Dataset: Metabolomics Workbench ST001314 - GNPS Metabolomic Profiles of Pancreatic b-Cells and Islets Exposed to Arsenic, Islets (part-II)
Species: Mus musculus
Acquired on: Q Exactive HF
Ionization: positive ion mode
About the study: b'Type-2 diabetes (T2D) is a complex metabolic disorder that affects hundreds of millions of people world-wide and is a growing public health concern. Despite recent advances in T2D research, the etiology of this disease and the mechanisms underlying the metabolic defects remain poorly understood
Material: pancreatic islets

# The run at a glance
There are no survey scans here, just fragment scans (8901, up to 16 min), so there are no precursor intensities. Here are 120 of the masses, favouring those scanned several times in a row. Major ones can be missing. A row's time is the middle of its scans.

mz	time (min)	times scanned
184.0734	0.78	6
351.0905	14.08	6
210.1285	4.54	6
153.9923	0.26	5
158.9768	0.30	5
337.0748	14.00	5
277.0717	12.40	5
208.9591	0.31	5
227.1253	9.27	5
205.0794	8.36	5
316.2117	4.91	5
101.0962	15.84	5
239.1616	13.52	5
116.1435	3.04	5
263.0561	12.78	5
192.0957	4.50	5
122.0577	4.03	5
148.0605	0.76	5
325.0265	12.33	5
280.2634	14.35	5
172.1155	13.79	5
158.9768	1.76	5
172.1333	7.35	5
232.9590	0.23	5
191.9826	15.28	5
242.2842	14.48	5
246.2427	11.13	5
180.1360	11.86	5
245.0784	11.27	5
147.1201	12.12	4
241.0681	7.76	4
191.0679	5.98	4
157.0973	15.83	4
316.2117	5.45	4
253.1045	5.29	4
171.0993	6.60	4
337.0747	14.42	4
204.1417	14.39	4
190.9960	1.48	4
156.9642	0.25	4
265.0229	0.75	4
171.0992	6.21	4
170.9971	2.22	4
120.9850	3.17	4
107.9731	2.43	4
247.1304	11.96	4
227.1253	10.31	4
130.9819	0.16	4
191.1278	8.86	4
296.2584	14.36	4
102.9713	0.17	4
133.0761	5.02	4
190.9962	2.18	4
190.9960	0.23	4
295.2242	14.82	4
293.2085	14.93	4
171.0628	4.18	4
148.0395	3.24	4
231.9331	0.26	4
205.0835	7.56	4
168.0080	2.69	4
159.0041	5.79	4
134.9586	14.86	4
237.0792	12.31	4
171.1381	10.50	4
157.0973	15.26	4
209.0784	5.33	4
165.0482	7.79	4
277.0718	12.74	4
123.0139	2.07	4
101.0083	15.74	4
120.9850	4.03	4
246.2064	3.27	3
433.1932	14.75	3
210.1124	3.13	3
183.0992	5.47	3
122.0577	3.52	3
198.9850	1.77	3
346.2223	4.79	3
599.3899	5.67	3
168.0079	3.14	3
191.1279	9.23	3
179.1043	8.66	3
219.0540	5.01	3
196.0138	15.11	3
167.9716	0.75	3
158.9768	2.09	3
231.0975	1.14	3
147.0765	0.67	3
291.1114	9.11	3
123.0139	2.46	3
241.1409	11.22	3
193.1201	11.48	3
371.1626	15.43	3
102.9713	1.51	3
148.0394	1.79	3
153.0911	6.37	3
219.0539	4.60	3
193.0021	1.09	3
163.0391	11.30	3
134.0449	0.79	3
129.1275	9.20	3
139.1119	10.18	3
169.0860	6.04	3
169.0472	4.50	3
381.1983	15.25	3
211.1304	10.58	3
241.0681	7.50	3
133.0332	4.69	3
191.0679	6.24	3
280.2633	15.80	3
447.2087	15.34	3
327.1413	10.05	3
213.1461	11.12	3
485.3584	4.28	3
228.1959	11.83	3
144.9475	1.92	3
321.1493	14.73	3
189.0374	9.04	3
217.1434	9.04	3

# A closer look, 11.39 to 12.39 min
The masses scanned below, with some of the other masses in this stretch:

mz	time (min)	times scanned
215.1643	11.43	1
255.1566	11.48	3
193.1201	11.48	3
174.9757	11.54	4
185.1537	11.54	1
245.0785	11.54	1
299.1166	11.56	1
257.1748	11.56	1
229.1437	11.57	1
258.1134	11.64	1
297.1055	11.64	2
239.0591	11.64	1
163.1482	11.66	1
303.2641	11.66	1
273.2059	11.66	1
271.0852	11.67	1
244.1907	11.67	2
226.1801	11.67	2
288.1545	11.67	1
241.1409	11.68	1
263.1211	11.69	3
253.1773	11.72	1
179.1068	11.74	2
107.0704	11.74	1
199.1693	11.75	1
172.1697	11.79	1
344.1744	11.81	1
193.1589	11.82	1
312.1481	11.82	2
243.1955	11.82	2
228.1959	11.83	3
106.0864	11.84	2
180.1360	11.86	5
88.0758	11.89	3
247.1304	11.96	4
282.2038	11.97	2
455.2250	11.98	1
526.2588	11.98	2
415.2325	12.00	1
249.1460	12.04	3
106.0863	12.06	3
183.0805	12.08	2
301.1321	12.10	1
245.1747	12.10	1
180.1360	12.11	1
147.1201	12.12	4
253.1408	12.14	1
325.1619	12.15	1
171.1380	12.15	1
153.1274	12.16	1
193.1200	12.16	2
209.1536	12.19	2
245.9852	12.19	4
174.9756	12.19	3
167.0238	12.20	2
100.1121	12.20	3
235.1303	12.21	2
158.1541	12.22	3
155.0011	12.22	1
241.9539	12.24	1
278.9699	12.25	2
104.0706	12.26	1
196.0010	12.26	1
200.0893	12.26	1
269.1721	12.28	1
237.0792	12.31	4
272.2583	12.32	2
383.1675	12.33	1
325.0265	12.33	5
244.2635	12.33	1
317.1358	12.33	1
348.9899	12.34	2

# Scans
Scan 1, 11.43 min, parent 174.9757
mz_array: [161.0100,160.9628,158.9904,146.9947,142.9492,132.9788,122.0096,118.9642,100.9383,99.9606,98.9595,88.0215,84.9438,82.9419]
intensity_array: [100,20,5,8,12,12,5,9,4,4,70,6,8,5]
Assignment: Likely inorganic or metal-containing ion. (p = 0.80)

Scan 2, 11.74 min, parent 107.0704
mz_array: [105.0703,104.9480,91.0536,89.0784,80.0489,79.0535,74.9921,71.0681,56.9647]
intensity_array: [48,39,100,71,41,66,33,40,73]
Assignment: Tentative composition C4H11O3+. This ion alone may not settle the call. Some main peaks are unassigned, so the spectrum may be mixed.

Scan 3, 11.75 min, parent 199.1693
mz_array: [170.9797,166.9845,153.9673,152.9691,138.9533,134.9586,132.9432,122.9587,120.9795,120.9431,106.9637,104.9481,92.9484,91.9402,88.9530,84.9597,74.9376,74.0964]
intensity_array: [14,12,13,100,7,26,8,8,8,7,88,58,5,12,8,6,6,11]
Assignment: Tentative composition C12H23O2+. The call may need more than this one scan. Some main peaks are unassigned, so the spectrum may be mixed.

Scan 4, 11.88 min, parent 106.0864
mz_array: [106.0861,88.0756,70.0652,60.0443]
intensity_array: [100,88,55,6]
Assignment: Diethanolamine, OCCNCCO; C4H11NO2, [M+H]+. No standard was run. (p = 0.92).
Annotated peaks: 106.0861: C4H12NO2+ (precursor); 88.0756: C4H10NO+ (H2O lost); 70.0652: C4H8N+ (2 H2O lost); 60.0443: C2H6NO+ (C2H6O lost)
Structure candidates for C4H11NO2 [M+H]+, most likely first: Diethanolamine, OCCNCCO 0.92; not listed 0.08

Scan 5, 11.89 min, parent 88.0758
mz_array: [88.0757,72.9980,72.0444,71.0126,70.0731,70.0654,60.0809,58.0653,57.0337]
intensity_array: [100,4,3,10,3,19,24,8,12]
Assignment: Ion formula C4H10NO+; adduct and structure open. (p = 1.00).
Annotated peaks: 88.0757: C4H10NO+ (precursor); 72.0444: C3H6NO+ (CH4 lost); 70.0654: C4H8N+ (H2O lost); 60.0809: C3H10N+ (CO lost); 58.0653: C3H8N+ (CH2O lost); 57.0337: C3H5O+ (CH5N lost)

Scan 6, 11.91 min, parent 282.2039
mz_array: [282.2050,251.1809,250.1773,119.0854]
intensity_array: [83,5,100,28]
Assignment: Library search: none. No formula scored well. Losses from the precursor: CH4O to 250.1773.

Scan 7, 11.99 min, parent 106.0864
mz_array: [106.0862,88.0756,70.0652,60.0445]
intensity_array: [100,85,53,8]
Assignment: Diethanolamine, OCCNCCO; C4H11NO2, [M+H]+. No standard was run. (p = 0.92).
Annotated peaks: 106.0862: C4H12NO2+ (precursor); 88.0756: C4H10NO+ (H2O lost); 70.0652: C4H8N+ (2 H2O lost); 60.0445: C2H6NO+ (C2H6O lost)
Structure candidates for C4H11NO2 [M+H]+, most likely first: Diethanolamine, OCCNCCO 0.92; not listed 0.08

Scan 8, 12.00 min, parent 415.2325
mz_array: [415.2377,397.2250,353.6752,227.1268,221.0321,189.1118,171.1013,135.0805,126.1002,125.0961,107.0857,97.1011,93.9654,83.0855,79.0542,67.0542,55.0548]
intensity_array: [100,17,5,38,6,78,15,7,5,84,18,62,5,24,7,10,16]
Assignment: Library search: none. Candidate ion formulas, none certain: C21H35O8+ 0.90. If right, neutral C21H34O8, [M+H]+. Assuming C21H35O8+: assigned product ions: 227.1268 C12H19O4+, 189.1118 C9H17O4+, 171.1013 C9H15O3+, 135.0805 C9H11O+, 125.0961 C8H13O+, 107.0857 C8H11+, 97.1011 C7H13+, 83.0855 C6H11+, 79.0542 C6H7+, 67.0542 C5H7+, 55.0548 C4H7+.

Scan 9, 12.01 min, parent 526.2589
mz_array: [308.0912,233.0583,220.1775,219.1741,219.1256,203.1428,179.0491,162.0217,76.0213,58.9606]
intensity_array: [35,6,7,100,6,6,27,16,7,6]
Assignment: Ion C25H40N3O7S+, likely [M+H]+ of C25H39N3O7S; structure open. (p = 0.95). Class: Carboxylic acids and derivatives.
Annotated peaks: 308.0912: C10H18N3O6S+; 219.1741: C15H23O+; 203.1428: C14H19O+; 162.0217: C5H8NO3S+; 76.0213: C2H6NS+

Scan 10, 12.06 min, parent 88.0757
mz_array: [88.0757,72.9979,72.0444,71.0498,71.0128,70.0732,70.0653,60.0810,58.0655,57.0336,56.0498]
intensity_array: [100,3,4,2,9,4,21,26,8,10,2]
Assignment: Ion formula C4H10NO+; adduct and structure open. (p = 1.00).
Annotated peaks: 88.0757: C4H10NO+ (precursor); 72.0444: C3H6NO+ (CH4 lost); 71.0498: C4H7O+ (NH3 lost); 70.0653: C4H8N+ (H2O lost); 60.0810: C3H10N+ (CO lost); 58.0655: C3H8N+ (CH2O lost); 57.0336: C3H5O+ (CH5N lost); 56.0498: C3H6N+ (CH4O lost)

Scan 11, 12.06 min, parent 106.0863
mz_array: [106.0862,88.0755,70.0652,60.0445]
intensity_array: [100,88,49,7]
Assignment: Diethanolamine, OCCNCCO; C4H11NO2, [M+H]+. No standard was run. (p = 0.92).
Annotated peaks: 106.0862: C4H12NO2+ (precursor); 88.0755: C4H10NO+ (H2O lost); 70.0652: C4H8N+ (2 H2O lost); 60.0445: C2H6NO+ (C2H6O lost)
Structure candidates for C4H11NO2 [M+H]+, most likely first: Diethanolamine, OCCNCCO 0.92; not listed 0.08

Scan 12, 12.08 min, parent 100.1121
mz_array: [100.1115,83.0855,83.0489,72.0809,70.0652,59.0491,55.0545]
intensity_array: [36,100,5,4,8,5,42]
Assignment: Ion formula C6H14N+; adduct and structure open. (p = 1.00).
Annotated peaks: 100.1115: C6H14N+ (precursor); 83.0855: C6H11+ (NH3 lost); 72.0809: C4H10N+ (C2H4 lost); 70.0652: C4H8N+ (C2H6 lost); 55.0545: C4H7+ (C2H7N lost)

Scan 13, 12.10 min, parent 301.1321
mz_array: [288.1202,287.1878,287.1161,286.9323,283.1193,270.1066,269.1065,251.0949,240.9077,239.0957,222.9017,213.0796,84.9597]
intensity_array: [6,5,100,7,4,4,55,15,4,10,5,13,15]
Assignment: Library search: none. Candidate ion formulas, none certain: C11H27O5P2+ 0.19. Losses from the precursor: CH4O to 269.1065.

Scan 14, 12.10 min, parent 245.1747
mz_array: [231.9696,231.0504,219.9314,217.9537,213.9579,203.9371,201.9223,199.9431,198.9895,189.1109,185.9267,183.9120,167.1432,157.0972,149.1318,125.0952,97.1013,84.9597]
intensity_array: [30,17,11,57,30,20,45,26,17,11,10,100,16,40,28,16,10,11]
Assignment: Tentative composition C13H25O4+. The call may need more than this one scan.

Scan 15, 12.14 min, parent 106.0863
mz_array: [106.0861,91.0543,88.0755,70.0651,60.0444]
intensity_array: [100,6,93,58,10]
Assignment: Diethanolamine, OCCNCCO; C4H11NO2, [M+H]+. No standard was run. (p = 0.92).
Annotated peaks: 106.0861: C4H12NO2+ (precursor); 88.0755: C4H10NO+ (H2O lost); 70.0651: C4H8N+ (2 H2O lost); 60.0444: C2H6NO+ (C2H6O lost)
Structure candidates for C4H11NO2 [M+H]+, most likely first: Diethanolamine, OCCNCCO 0.92; not listed 0.08

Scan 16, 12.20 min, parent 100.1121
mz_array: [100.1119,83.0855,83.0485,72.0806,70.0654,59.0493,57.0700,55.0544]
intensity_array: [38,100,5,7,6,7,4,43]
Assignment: Ion formula C6H14N+; adduct and structure open. (p = 1.00).
Annotated peaks: 100.1119: C6H14N+ (precursor); 83.0855: C6H11+ (NH3 lost); 72.0806: C4H10N+ (C2H4 lost); 70.0654: C4H8N+ (C2H6 lost); 57.0700: C4H9+ (C2H5N lost); 55.0544: C4H7+ (C2H7N lost)

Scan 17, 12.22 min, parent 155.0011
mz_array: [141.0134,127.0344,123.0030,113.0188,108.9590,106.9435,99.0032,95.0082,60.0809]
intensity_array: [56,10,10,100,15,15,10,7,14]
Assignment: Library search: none. No formula scored well. Losses from the precursor: C2H6O to 108.9590.

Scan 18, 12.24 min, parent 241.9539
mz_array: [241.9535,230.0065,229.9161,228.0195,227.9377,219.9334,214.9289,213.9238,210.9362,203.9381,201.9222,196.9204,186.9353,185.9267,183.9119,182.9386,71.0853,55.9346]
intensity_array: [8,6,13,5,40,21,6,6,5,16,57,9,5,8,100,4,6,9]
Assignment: Likely inorganic or metal-containing ion. (p = 0.80)

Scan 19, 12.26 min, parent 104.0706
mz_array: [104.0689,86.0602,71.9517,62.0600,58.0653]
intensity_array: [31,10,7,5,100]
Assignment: Ion C4H10NO2+, likely [M+H]+ of C4H9NO2; structure open. (p = 0.90).
Annotated peaks: 86.0602: C4H8NO+ (H2O lost); 62.0600: C2H8NO+ (C2H2O lost); 58.0653: C3H8N+ (CH2O2 lost)

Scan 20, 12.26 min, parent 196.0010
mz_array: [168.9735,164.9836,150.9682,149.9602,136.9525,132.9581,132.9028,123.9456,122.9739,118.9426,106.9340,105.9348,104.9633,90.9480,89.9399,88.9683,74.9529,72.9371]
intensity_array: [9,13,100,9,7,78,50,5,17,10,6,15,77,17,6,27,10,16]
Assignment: Likely inorganic or metal-containing ion. (p = 0.80)

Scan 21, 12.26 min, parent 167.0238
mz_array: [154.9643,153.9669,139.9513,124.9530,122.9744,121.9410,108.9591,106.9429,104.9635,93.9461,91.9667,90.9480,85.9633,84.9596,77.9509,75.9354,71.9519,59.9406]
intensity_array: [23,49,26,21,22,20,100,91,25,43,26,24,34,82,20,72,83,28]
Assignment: Likely inorganic or metal-containing ion. (p = 0.80)

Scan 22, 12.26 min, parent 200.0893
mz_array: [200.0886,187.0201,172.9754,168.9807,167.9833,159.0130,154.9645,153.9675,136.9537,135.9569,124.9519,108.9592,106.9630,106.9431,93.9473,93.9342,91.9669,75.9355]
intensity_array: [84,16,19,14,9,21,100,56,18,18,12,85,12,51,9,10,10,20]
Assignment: Likely inorganic or metal-containing ion. (p = 0.80)

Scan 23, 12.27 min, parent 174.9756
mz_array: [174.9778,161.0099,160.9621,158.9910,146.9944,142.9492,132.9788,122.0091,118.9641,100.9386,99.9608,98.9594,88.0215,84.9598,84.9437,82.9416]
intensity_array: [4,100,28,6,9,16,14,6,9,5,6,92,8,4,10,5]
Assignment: Likely inorganic or metal-containing ion. (p = 0.80)

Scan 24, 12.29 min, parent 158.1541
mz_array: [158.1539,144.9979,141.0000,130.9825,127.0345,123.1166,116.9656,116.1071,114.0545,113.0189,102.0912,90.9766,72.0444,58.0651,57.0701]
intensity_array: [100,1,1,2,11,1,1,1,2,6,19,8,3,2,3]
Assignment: Tentative composition C9H20NO+. (p = 0.67).
Annotated peaks: 158.1539: C9H20NO+ (precursor); 123.1166: C9H15+ (H2O + NH3 lost); 116.1071: C6H14NO+ (C3H6 lost); 102.0912: C5H12NO+ (C4H8 lost); 72.0444: C3H6NO+ (C6H14 lost); 58.0651: C3H8N+; 57.0701: C4H9+

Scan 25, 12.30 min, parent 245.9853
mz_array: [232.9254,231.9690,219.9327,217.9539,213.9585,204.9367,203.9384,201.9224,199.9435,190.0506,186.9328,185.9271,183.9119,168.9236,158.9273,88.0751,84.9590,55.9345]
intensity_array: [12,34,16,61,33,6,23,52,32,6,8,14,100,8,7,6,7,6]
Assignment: Likely inorganic or metal-containing ion. (p = 0.80)

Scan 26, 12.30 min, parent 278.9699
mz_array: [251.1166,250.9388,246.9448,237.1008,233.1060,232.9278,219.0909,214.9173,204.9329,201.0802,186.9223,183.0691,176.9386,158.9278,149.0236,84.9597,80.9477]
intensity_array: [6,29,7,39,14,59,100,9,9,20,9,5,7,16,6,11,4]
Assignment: Likely inorganic or metal-containing ion. This scan alone may not settle the call. (p = 0.78)

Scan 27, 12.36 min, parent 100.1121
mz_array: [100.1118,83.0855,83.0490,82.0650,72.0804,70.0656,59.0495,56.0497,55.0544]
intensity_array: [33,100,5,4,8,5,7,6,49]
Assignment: Ion formula C6H14N+; adduct and structure open. (p = 1.00).
Annotated peaks: 100.1118: C6H14N+ (precursor); 83.0855: C6H11+ (NH3 lost); 72.0804: C4H10N+ (C2H4 lost); 70.0656: C4H8N+ (C2H6 lost); 56.0497: C3H6N+ (C3H8 lost); 55.0544: C4H7+ (C2H7N lost)

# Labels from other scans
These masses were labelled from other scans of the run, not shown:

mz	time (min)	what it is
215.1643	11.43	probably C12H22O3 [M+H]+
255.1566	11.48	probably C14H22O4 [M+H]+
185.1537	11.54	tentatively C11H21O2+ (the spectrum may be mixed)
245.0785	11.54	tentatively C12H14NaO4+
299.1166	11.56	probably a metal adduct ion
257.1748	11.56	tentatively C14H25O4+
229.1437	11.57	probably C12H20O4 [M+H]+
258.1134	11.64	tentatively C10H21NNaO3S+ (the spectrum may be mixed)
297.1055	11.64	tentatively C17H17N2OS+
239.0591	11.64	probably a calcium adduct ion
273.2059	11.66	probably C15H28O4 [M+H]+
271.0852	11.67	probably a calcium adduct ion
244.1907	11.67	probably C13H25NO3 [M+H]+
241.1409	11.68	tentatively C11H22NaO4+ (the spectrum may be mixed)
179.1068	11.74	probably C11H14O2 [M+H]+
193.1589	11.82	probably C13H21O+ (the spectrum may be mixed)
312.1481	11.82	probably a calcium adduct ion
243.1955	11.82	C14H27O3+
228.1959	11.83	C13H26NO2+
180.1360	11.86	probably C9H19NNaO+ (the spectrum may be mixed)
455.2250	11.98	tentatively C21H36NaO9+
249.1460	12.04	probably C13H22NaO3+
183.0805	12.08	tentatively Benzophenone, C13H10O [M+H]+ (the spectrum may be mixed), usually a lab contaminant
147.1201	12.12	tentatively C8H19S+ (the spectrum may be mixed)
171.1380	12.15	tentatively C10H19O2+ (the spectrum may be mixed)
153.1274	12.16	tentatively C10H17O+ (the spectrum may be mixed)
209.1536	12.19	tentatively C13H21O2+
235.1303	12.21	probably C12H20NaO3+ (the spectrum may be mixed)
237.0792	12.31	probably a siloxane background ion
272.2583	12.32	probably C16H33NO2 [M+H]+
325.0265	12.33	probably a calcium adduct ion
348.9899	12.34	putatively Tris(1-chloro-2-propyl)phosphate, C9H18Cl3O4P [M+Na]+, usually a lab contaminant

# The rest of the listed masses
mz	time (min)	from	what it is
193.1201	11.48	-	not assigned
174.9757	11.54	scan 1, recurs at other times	probably an inorganic or metal-containing ion (perhaps background, or a peak's tail)
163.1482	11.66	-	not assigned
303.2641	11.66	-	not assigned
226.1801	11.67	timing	probably [M+H-H2O]+ of the molecule that gives 244.1907 (C13H25NO3)
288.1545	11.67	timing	probably [M+2Na-H]+ of the molecule that gives 244.1907 (C13H25NO3)
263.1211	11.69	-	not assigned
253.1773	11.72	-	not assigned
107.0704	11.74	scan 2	tentatively C4H11O3+ (the spectrum may be mixed)
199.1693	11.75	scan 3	tentatively C12H23O2+ (the spectrum may be mixed)
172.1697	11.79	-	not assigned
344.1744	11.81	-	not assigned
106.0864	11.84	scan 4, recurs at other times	Diethanolamine, C4H11NO2 [M+H]+, usually a lab contaminant (perhaps background, or a peak's tail)
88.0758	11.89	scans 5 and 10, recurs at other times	C4H10NO+ (perhaps background, or a peak's tail)
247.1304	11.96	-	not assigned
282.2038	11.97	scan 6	not assigned
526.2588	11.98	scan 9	probably C25H39N3O7S [M+H]+
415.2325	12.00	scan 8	not assigned
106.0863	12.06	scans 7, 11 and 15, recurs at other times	Diethanolamine, C4H11NO2 [M+H]+, usually a lab contaminant (perhaps background, or a peak's tail)
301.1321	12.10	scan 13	not assigned
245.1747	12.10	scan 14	tentatively C13H25O4+
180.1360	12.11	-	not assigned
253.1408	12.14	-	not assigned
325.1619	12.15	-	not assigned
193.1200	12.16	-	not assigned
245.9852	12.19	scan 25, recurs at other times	probably an inorganic or metal-containing ion (perhaps background, or a peak's tail)
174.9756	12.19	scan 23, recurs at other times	probably an inorganic or metal-containing ion (perhaps background, or a peak's tail)
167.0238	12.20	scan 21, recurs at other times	probably an inorganic or metal-containing ion (perhaps background, or a peak's tail)
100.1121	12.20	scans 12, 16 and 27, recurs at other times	C6H14N+ (perhaps background, or a peak's tail)
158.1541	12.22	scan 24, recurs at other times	tentatively C9H20NO+ (perhaps background, or a peak's tail)
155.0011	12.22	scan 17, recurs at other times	not assigned (perhaps background, or a peak's tail)
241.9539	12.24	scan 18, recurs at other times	probably an inorganic or metal-containing ion (perhaps background, or a peak's tail)
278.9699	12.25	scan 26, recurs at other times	probably an inorganic or metal-containing ion (perhaps background, or a peak's tail)
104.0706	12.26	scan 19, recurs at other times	probably C4H9NO2 [M+H]+ (perhaps background, or a peak's tail)
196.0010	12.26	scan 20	probably an inorganic or metal-containing ion
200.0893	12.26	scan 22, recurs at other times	probably an inorganic or metal-containing ion (perhaps background, or a peak's tail)
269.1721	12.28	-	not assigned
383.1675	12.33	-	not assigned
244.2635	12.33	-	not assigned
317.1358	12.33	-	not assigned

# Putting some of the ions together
- At 11.67 min, 3 masses probably come from one molecule, C13H25NO3: 244.1907 [M+H]+, 226.1801 [M+H-H2O]+ and 288.1545 [M+2Na-H]+.